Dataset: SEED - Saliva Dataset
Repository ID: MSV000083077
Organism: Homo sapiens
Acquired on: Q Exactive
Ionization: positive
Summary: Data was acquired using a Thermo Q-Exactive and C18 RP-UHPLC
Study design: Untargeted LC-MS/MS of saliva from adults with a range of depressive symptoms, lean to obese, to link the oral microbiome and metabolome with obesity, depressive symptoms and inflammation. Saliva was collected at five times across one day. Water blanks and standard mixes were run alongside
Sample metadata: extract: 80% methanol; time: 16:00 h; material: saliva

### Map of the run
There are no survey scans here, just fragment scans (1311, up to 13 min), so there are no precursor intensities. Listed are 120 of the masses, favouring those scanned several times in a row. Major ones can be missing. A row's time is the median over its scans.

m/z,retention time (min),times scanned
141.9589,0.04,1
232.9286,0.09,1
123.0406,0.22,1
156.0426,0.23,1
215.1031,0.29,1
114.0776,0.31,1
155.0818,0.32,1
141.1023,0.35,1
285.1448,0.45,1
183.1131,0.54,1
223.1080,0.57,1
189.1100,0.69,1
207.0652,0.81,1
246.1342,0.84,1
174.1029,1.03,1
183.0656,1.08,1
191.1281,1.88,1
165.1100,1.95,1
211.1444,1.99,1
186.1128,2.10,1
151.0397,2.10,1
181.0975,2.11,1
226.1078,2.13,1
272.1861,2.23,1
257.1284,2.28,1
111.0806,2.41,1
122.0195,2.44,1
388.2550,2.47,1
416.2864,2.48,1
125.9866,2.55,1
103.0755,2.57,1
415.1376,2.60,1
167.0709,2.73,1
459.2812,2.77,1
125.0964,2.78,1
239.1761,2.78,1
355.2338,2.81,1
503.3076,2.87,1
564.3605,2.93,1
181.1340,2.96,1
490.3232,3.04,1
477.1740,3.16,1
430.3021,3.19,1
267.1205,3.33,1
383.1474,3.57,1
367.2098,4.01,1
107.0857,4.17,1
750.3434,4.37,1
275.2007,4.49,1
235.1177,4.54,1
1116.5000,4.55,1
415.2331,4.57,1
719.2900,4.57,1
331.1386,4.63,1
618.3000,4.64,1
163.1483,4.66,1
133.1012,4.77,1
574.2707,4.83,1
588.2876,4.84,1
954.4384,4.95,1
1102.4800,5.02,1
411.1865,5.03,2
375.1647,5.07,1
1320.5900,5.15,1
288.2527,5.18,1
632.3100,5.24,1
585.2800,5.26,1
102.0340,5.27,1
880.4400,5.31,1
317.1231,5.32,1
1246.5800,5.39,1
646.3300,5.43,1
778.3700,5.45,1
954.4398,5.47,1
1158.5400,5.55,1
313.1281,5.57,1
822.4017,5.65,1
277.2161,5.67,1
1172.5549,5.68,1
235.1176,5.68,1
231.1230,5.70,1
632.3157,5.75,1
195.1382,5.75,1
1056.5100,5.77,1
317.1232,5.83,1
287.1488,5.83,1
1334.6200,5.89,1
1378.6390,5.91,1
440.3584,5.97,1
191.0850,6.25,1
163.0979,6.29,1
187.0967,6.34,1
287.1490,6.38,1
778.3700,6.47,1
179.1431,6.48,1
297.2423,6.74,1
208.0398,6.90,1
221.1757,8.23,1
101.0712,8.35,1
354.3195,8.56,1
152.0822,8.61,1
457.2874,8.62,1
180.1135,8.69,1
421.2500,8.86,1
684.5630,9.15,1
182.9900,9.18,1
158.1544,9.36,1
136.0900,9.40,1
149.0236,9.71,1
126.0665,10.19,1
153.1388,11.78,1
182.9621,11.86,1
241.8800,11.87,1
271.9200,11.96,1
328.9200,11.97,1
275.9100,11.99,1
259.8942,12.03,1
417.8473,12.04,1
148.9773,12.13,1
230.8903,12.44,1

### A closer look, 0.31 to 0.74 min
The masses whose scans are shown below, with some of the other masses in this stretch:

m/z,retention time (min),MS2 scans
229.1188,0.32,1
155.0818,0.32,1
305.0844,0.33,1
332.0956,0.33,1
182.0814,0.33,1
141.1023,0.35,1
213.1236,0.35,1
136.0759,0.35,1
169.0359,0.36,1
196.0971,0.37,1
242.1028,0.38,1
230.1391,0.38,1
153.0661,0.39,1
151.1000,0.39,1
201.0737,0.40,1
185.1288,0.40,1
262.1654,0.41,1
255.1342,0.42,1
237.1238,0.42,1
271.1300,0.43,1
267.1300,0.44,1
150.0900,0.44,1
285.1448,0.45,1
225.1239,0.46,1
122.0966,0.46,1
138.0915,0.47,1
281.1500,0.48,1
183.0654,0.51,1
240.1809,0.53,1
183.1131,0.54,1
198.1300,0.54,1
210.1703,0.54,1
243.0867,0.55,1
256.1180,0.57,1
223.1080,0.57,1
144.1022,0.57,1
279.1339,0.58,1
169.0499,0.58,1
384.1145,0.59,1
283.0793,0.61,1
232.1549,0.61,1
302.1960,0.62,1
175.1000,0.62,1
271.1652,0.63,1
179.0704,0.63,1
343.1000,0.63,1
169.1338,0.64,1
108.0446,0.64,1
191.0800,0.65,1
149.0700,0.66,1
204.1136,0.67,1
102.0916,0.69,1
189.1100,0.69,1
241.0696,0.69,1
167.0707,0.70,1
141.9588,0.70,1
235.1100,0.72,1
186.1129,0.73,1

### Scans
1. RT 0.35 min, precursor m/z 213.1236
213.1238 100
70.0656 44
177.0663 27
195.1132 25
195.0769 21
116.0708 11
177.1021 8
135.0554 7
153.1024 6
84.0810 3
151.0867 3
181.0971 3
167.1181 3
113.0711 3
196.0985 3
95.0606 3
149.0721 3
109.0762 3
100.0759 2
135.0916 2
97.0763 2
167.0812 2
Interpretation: [M+H]+ of C10H16N2O3; a weak lead is Pro-Pro, O=C(O)C1CCCN1C(=O)C1CCCN1 or something close to it. (p = 0.64).
Peaks: 70.0656: C4H8N+; 84.0810: C5H10N+; 95.0606: C5H7N2+; 97.0763: C5H9N2+; 100.0759: C5H10NO+; 109.0762: C6H9N2+; 113.0711: C5H9N2O+; 116.0708: C5H10NO2+ (C5H7NO lost); 135.0554: C7H7N2O+; 135.0916: C8H11N2+ (C2H6O3 lost); 149.0721: C8H9N2O+; 151.0867: C8H11N2O+ (C2H6O2 lost); 153.1024: C8H13N2O+ (C2H4O2 lost); 167.0812: C8H11N2O2+ (C2H6O lost); 167.1181: C9H15N2O+ (CH2O2 lost); 177.1021: C10H13N2O+ (2 H2O lost); 181.0971: C9H13N2O2+ (CH4O lost); 195.1132: C10H15N2O2+ (H2O lost); 213.1238: C10H17N2O3+ precursor

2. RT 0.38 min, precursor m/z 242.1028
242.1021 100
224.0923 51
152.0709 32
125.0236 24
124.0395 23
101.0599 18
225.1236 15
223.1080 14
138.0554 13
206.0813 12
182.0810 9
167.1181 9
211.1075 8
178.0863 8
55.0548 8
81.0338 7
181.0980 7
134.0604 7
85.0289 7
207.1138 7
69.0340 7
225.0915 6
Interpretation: Ion C11H16NO5+, likely [M+H]+ of C11H15NO5; structure open. (p = 0.77).
Peaks: 55.0548: C4H7+; 69.0340: C4H5O+; 81.0338: C5H5O+; 85.0289: C4H5O2+; 101.0599: C5H9O2+; 124.0395: C6H6NO2+; 125.0236: C6H5O3+; 134.0604: C8H8NO+; 138.0554: C7H8NO2+; 152.0709: C8H10NO2+ (C3H6O3 lost); 178.0863: C10H12NO2+ (CH2O2 + H2O lost); 182.0810: C9H12NO3+ (C2H4O2 lost); 206.0813: C11H12NO3+ (2 H2O lost); 224.0923: C11H14NO4+ (H2O lost); 242.1021: C11H16NO5+ precursor

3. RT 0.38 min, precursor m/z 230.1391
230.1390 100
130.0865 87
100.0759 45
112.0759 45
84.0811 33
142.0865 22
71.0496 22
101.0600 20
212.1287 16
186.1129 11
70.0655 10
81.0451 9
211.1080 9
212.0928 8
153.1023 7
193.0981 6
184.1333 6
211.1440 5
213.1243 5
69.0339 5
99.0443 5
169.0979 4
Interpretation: Composition C11H20NO4+; not identified further. (p = 1.00).
Peaks: 69.0339: C4H5O+; 70.0655: C4H8N+; 71.0496: C4H7O+; 84.0811: C5H10N+; 99.0443: C5H7O2+; 100.0759: C5H10NO+; 101.0600: C5H9O2+; 112.0759: C6H10NO+; 130.0865: C6H12NO2+; 142.0865: C7H12NO2+ (C4H8O2 lost); 184.1333: C10H18NO2+ (CH2O2 lost); 186.1129: C9H16NO3+ (C2H4O lost); 212.1287: C11H18NO3+ (H2O lost); 230.1390: C11H20NO4+ precursor

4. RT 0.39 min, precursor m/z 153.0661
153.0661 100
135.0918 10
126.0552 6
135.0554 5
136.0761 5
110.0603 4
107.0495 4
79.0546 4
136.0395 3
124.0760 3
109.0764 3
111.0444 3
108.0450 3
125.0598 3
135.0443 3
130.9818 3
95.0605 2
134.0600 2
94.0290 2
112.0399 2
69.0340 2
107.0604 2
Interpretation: Composition C7H9N2O2+; not identified further. (p = 1.00).
Peaks: 69.0340: C4H5O+ (C3H4N2O lost); 79.0546: C6H7+ (CH2N2O2 lost); 94.0290: C5H4NO+ (C2H5NO lost); 95.0605: C5H7N2+ (C2H2O2 lost); 107.0604: C6H7N2+ (CH2O2 lost); 108.0450: C6H6NO+ (CH3NO lost); 109.0764: C6H9N2+ (CO2 lost); 110.0603: C6H8NO+ (HNCO lost); 111.0444: C6H7O2+ (CH2N2 lost); 112.0399: C5H6NO2+ (C2H3N lost); 126.0552: C6H8NO2+ (HCN lost); 135.0554: C7H7N2O+ (H2O lost); 136.0395: C7H6NO2+ (NH3 lost); 153.0661: C7H9N2O2+ precursor

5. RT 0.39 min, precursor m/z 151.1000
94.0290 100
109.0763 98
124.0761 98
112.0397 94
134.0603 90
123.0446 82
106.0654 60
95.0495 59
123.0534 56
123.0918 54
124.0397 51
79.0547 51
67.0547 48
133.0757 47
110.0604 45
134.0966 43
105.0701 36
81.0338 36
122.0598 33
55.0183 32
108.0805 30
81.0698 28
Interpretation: Small ions: 134.0966 C9H12N+, 124.0761 C7H10NO+, 110.0604 C6H8NO+, 109.0763 C6H9N2+, 108.0805 C7H10N+, 106.0654 C7H8N+, 105.0701 C8H9+, 95.0495 C6H7O+, 81.0698 C6H9+, 81.0338 C5H5O+, 79.0547 C6H7+. No confident formula. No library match.

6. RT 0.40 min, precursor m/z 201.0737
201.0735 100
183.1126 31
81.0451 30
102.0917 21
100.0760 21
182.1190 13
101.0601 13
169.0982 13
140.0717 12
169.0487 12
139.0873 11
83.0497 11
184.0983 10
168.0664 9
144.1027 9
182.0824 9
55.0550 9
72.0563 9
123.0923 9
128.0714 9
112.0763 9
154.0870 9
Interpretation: Mass differences fit CH4O to 169.0487. Small ions: 128.0714 C6H10NO2+, 101.0601 C5H9O2+, 81.0451 C4H5N2+, 55.0550 C4H7+. No confident formula. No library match.

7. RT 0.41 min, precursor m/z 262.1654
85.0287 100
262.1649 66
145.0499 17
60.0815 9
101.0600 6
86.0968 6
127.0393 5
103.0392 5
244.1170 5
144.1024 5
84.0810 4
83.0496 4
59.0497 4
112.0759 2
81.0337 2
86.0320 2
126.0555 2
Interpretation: Lipid: CAR 5:0;O (C12H23NO5, [M+H]+).
Peaks: 60.0815: C3H10N+; 84.0810: C5H10N+; 85.0287: C4H5O2+; 86.0968: C5H12N+; 101.0600: C5H9O2+; 103.0392: C4H7O3+; 127.0393: C6H7O3+; 144.1024: C7H14NO2+; 145.0499: C6H9O4+; 262.1649: C12H24NO5+ precursor

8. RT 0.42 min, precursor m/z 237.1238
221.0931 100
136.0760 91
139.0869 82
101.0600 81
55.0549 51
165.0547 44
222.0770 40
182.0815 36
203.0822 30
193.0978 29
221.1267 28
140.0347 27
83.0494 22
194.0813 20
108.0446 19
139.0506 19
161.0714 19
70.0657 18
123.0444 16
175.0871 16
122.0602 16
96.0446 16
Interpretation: Best ion formula, uncertain: C12H17N2O3+. (p = 0.59).
Peaks: 55.0549: C4H7+; 70.0657: C4H8N+; 83.0494: C5H7O+; 96.0446: C5H6NO+; 101.0600: C5H9O2+; 108.0446: C6H6NO+; 122.0602: C7H8NO+; 123.0444: C7H7O2+; 136.0760: C8H10NO+; 139.0506: C6H7N2O2+ (C6H10O lost); 139.0869: C7H11N2O+ (C5H6O2 lost); 140.0347: C6H6NO3+ (C6H11N lost); 161.0714: C9H9N2O+ (C3H8O2 lost); 165.0547: C9H9O3+ (C3H8N2 lost); 175.0871: C10H11N2O+ (C2H6O2 lost); 182.0815: C9H12NO3+ (C3H5N lost); 193.0978: C10H13N2O2+ (C2H4O lost); 194.0813: C10H12NO3+ (C2H5N lost); 203.0822: C11H11N2O2+; 221.0931: C11H13N2O3+ (CH4 lost)

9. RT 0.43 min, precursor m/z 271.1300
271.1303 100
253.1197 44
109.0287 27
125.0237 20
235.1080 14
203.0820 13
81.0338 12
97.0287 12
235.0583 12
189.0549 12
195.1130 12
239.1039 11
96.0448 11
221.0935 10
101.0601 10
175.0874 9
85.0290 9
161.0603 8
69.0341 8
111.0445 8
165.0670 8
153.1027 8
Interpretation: Composition C12H19N2O5+; not identified further. (p = 0.98).
Peaks: 69.0341: C4H5O+; 81.0338: C5H5O+; 85.0290: C4H5O2+; 96.0448: C5H6NO+; 97.0287: C5H5O2+; 101.0601: C5H9O2+; 109.0287: C6H5O2+; 111.0445: C6H7O2+; 125.0237: C6H5O3+; 153.1027: C8H13N2O+; 161.0603: C10H9O2+; 165.0670: C8H9N2O2+; 175.0874: C10H11N2O+; 189.0549: C11H9O3+; 195.1130: C10H15N2O2+ (C2H4O3 lost); 203.0820: C11H11N2O2+; 221.0935: C11H13N2O3+; 235.1080: C12H15N2O3+ (2 H2O lost); 239.1039: C11H15N2O4+ (CH4O lost); 253.1197: C12H17N2O4+ (H2O lost); 271.1303: C12H19N2O5+ precursor

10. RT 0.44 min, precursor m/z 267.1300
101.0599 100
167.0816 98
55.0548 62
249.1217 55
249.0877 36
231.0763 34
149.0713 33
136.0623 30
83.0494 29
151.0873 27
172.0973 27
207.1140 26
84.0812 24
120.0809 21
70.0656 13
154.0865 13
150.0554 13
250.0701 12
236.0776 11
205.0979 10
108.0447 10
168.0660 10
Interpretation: Small ions: 151.0873 C8H11N2O+, 84.0812 C5H10N+, 83.0494 C5H7O+, 70.0656 C4H8N+, 55.0548 C4H7+. Commonly read as 84.0812 (lysine or pipecolate immonium), though other structures fit. No confident formula. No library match.

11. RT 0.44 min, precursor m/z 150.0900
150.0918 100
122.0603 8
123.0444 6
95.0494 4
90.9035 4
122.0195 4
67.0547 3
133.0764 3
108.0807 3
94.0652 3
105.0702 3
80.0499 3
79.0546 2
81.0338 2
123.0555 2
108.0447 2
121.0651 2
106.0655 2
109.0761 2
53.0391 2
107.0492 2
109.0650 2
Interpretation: Ion C9H12NO+, likely [M+H]+ of C9H11NO; structure open. (p = 0.83).
Peaks: 53.0391: C4H5+ (C5H7NO lost); 67.0547: C5H7+ (C4H5NO lost); 79.0546: C6H7+ (C3H5NO lost); 80.0499: C5H6N+ (C4H6O lost); 81.0338: C5H5O+ (C4H7N lost); 94.0652: C6H8N+ (C3H4O lost); 95.0494: C6H7O+ (C3H5N lost); 105.0702: C8H9+ (CH3NO lost); 106.0655: C7H8N+ (C2H4O lost); 107.0492: C7H7O+ (C2H5N lost); 108.0447: C6H6NO+ (C3H6 lost); 108.0807: C7H10N+ (C2H2O lost); 109.0650: C7H9O+ (C2H3N lost); 121.0651: C8H9O+ (CH3N lost); 122.0603: C7H8NO+ (C2H4 lost); 150.0918: C9H12NO+ precursor

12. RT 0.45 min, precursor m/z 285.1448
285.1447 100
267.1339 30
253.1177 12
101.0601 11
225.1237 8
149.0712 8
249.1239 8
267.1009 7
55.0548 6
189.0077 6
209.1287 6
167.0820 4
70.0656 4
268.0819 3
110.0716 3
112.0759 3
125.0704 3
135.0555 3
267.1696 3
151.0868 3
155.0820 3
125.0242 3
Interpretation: Ion C13H21N2O5+, likely [M+H]+ of C13H20N2O5; structure open. (p = 0.80).
Peaks: 55.0548: C4H7+; 70.0656: C4H8N+; 101.0601: C5H9O2+; 112.0759: C6H10NO+; 125.0242: C6H5O3+; 125.0704: C6H9N2O+; 135.0555: C7H7N2O+; 149.0712: C8H9N2O+; 151.0868: C8H11N2O+; 155.0820: C7H11N2O2+; 167.0820: C8H11N2O2+; 209.1287: C11H17N2O2+ (C2H4O3 lost); 225.1237: C11H17N2O3+ (C2H4O2 lost); 249.1239: C13H17N2O3+ (2 H2O lost); 253.1177: C12H17N2O4+ (CH4O lost); 267.1339: C13H19N2O4+ (H2O lost); 285.1447: C13H21N2O5+ precursor

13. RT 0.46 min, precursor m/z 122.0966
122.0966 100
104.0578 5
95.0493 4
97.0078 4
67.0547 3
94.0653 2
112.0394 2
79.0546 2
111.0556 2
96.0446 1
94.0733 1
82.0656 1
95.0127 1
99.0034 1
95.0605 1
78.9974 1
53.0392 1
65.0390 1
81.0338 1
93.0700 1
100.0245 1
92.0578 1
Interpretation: Best ion formula, uncertain: C8H12N+.

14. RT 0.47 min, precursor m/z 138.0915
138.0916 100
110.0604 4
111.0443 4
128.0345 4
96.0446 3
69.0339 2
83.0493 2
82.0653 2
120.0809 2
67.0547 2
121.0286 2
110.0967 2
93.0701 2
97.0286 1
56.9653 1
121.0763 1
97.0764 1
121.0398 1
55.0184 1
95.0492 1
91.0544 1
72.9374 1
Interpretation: Composition C8H12NO+; not identified further. (p = 0.96).
Peaks: 55.0184: C3H3O+ (C5H9N lost); 67.0547: C5H7+ (C3H5NO lost); 69.0339: C4H5O+ (C4H7N lost); 82.0653: C5H8N+ (C3H4O lost); 83.0493: C5H7O+ (C3H5N lost); 91.0544: C7H7+ (CH5NO lost); 93.0701: C7H9+ (CH3NO lost); 95.0492: C6H7O+ (C2H5N lost); 96.0446: C5H6NO+ (C3H6 lost); 110.0604: C6H8NO+ (C2H4 lost); 110.0967: C7H12N+ (CO lost); 120.0809: C8H10N+ (H2O lost); 138.0916: C8H12NO+ precursor

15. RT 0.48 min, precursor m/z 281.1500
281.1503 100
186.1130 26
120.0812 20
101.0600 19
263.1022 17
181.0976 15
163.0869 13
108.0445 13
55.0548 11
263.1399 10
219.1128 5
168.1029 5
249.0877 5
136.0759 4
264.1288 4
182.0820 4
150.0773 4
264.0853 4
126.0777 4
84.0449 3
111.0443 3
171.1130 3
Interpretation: [M+H]+ of C14H20N2O4; a weak lead is Val-Tyr, CC(C)C(N)C(=O)NC(Cc1ccc(O)cc1)C(=O)O or something close to it. (p = 0.61). Class: Carboxylic acids and derivatives. This scan alone may not settle the call.
Chance of each structure for C14H20N2O4 [M+H]+: Val-Tyr, CC(C)C(N)C(=O)NC(Cc1ccc(O)cc1)C(=O)O, p=0.18; Tyrosyl-Valine, CC(C)C(NC(=O)C(N)Cc1ccc(O)cc1)C(=O)O, p=0.04; not listed, p=0.78
Peaks: 55.0548: C4H7+; 84.0449: C4H6NO+; 101.0600: C5H9O2+; 108.0445: C6H6NO+; 111.0443: C6H7O2+; 120.0812: C8H10N+; 136.0759: C8H10NO+; 150.0773: C5H12NO4+; 163.0869: C9H11N2O+; 168.1029: C9H14NO2+; 171.1130: C8H15N2O2+; 181.0976: C9H13N2O2+; 182.0820: C9H12NO3+ (C5H9NO lost); 186.1130: C9H16NO3+ (C5H5NO lost); 219.1128: C12H15N2O2+ (C2H6O2 lost); 263.1399: C14H19N2O3+ (H2O lost); 281.1503: C14H21N2O4+ precursor

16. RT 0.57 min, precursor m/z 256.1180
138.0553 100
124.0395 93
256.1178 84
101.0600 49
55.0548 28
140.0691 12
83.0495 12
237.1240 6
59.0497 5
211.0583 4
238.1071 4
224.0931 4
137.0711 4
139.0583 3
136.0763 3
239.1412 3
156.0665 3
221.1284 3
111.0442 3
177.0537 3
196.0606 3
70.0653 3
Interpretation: Best ion formula, uncertain: C12H18NO5+. This ion alone may not settle the call. (p = 0.87).
Peaks: 55.0548: C4H7+; 59.0497: C3H7O+; 83.0495: C5H7O+; 101.0600: C5H9O2+; 124.0395: C6H6NO2+; 138.0553: C7H8NO2+; 256.1178: C12H18NO5+ precursor

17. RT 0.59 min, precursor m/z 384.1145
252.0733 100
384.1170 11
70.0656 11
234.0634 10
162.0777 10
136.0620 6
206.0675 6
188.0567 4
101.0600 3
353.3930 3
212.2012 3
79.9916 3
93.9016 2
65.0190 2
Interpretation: [M+H]+, C14H17N5O8, O=C(O)CC(Nc1ncnc2c1ncn2C1OC(CO)C(O)C1O)C(=O)O, S-N6-succinyladenosine [level 2]. (Nucleosides, nucleotides, and analogues / Purine nucleosides).
Peaks: 136.0620: C5H6N5+ protonated adenine; 162.0777: C7H8N5+; 234.0634: C9H8N5O3+; 252.0733: C9H10N5O4+; 384.1170: C14H18N5O8+ precursor

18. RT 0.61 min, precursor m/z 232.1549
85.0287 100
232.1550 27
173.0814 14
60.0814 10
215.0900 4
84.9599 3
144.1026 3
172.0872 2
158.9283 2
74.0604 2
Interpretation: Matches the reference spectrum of CAR 4:0: C11H22NO4, ion [M]+. Branching and the place of the chain on the backbone are not determined. (acylcarnitine).
Peaks: 60.0814: C3H10N+; 85.0287: C4H5O2+; 144.1026: C7H14NO2+ (C4H8O2 lost); 173.0814: C8H13O4+ (C3H9N lost); 232.1550: C11H22NO4+ precursor

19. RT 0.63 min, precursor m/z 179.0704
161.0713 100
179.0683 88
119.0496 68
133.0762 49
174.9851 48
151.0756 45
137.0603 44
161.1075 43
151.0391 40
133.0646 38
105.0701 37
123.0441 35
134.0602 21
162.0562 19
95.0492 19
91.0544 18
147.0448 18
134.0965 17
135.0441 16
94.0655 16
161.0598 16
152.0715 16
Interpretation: Composition C10H11O3+; not identified further. May be an in-source fragment. (p = 0.98).
Peaks: 91.0544: C7H7+ (C3H4O3 lost); 95.0492: C6H7O+ (C4H4O2 lost); 105.0701: C8H9+ (C2H2O3 lost); 119.0496: C8H7O+ (C2H4O2 lost); 123.0441: C7H7O2+ (C3H4O lost); 133.0646: C9H9O+ (CH2O2 lost); 135.0441: C8H7O2+ (C2H4O lost); 137.0603: C8H9O2+ (C2H2O lost); 147.0448: C9H7O2+ (CH4O lost); 151.0391: C8H7O3+ (C2H4 lost); 151.0756: C9H11O2+ (CO lost); 161.0598: C10H9O2+ (H2O lost)

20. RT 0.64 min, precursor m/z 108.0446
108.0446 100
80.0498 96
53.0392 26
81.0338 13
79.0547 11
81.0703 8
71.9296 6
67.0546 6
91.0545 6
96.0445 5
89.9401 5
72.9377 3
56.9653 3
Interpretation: Composition C6H6NO+; not identified further. (p = 1.00).
Peaks: 53.0392: C4H5+ (C2HNO lost); 80.0498: C5H6N+ (CO lost); 81.0338: C5H5O+ (HCN lost); 108.0446: C6H6NO+ precursor

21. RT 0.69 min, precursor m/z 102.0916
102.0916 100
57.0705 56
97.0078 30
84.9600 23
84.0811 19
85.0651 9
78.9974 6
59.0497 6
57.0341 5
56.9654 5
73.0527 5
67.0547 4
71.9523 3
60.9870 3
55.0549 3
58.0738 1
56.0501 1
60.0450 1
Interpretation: Composition C5H12NO+; not identified further. (p = 1.00).
Peaks: 55.0549: C4H7+ (CH5NO lost); 57.0341: C3H5O+ (C2H7N lost); 57.0705: C4H9+ (CH3NO lost); 59.0497: C3H7O+ (C2H5N lost); 67.0547: C5H7+ (H2O + NH3 lost); 84.0811: C5H10N+ (H2O lost); 85.0651: C5H9O+ (NH3 lost); 102.0916: C5H12NO+ precursor

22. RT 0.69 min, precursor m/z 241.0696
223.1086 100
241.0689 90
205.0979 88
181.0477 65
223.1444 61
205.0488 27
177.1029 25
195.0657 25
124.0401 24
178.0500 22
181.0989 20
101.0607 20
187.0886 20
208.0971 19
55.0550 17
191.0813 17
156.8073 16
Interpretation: Best ion formula, uncertain: C9H14NaO6+. This scan alone may not settle the call.

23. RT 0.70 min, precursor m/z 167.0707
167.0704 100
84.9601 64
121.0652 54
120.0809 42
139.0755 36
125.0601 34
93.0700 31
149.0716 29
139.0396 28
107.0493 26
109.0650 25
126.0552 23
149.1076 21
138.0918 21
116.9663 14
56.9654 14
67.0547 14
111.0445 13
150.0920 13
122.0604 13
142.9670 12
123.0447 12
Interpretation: Mass differences fit CO to 139.0755, C2H2O to 125.0601, CH2O2 to 121.0652, C2H2O3 to 93.0700. Small ions: 139.0396 C7H7O3+, 125.0601 C7H9O2+, 123.0447 C7H7O2+, 122.0604 C7H8NO+, 121.0652 C8H9O+, 111.0445 C6H7O2+, 93.0700 C7H9+, 67.0547 C5H7+. No confident formula. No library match.

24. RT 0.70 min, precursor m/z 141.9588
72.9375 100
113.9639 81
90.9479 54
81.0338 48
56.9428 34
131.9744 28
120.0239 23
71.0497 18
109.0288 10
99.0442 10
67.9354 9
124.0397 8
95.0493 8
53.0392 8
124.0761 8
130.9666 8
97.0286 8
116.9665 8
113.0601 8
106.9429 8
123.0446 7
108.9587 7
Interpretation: Likely inorganic or metal-containing ion. (p = 0.80)

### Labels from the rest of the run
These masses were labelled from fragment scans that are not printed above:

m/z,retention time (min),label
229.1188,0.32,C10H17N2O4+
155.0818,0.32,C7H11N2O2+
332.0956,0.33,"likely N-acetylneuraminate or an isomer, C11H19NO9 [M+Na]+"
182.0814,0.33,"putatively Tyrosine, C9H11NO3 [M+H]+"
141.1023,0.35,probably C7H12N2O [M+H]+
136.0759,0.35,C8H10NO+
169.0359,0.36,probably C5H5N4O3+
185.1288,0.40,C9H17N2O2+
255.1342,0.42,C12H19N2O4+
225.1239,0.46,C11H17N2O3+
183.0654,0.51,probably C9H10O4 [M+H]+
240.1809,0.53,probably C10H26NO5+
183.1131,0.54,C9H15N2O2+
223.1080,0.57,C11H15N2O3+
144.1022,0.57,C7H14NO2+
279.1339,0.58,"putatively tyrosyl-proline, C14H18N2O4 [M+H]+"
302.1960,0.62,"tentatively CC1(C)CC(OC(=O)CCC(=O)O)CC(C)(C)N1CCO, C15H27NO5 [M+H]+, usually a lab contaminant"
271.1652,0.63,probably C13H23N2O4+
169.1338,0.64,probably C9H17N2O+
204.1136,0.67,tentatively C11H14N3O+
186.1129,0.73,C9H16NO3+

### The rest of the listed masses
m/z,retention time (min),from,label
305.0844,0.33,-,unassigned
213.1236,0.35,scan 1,"tentatively Pro-Pro or an isomer, C10H16N2O3 [M+H]+"
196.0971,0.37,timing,probably [M+H-NH3]+ of the molecule that gives 213.1236 (tentatively Pro-Pro or an isomer)
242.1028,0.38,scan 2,probably C11H15NO5 [M+H]+
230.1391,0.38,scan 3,C11H20NO4+
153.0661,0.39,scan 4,C7H9N2O2+
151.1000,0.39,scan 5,unassigned
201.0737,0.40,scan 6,unassigned
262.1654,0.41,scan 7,"CAR 5:0;O, C12H23NO5 [M+H]+"
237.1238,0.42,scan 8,tentatively C12H17N2O3+
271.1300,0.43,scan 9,C12H19N2O5+
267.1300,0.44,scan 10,unassigned
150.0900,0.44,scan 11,probably C9H11NO [M+H]+
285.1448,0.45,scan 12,probably C13H20N2O5 [M+H]+
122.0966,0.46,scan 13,tentatively C8H12N+
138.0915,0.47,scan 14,C8H12NO+
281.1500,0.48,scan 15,"tentatively Val-Tyr or an isomer, C14H20N2O4 [M+H]+"
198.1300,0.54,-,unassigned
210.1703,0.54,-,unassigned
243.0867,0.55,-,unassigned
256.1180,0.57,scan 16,tentatively C12H18NO5+
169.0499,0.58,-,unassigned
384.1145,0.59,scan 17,"putatively S-N6-succinyladenosine, C14H17N5O8 [M+H]+"
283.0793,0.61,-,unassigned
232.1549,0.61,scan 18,"putatively CAR 4:0, C11H22NO4 [M]+"
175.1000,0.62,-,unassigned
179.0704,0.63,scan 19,C10H11O3+
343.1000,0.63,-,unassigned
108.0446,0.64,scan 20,C6H6NO+
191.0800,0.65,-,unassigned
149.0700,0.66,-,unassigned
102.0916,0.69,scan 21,C5H12NO+
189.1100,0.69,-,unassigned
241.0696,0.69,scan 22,tentatively C9H14NaO6+
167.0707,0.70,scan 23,unassigned
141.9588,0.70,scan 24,probably an inorganic or metal-containing ion
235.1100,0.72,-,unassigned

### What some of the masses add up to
- At 0.35 min, 2 masses probably come from one molecule, tentatively Pro-Pro or an isomer (C10H16N2O3): 213.1236 [M+H]+ and 196.0971 [M+H-NH3]+.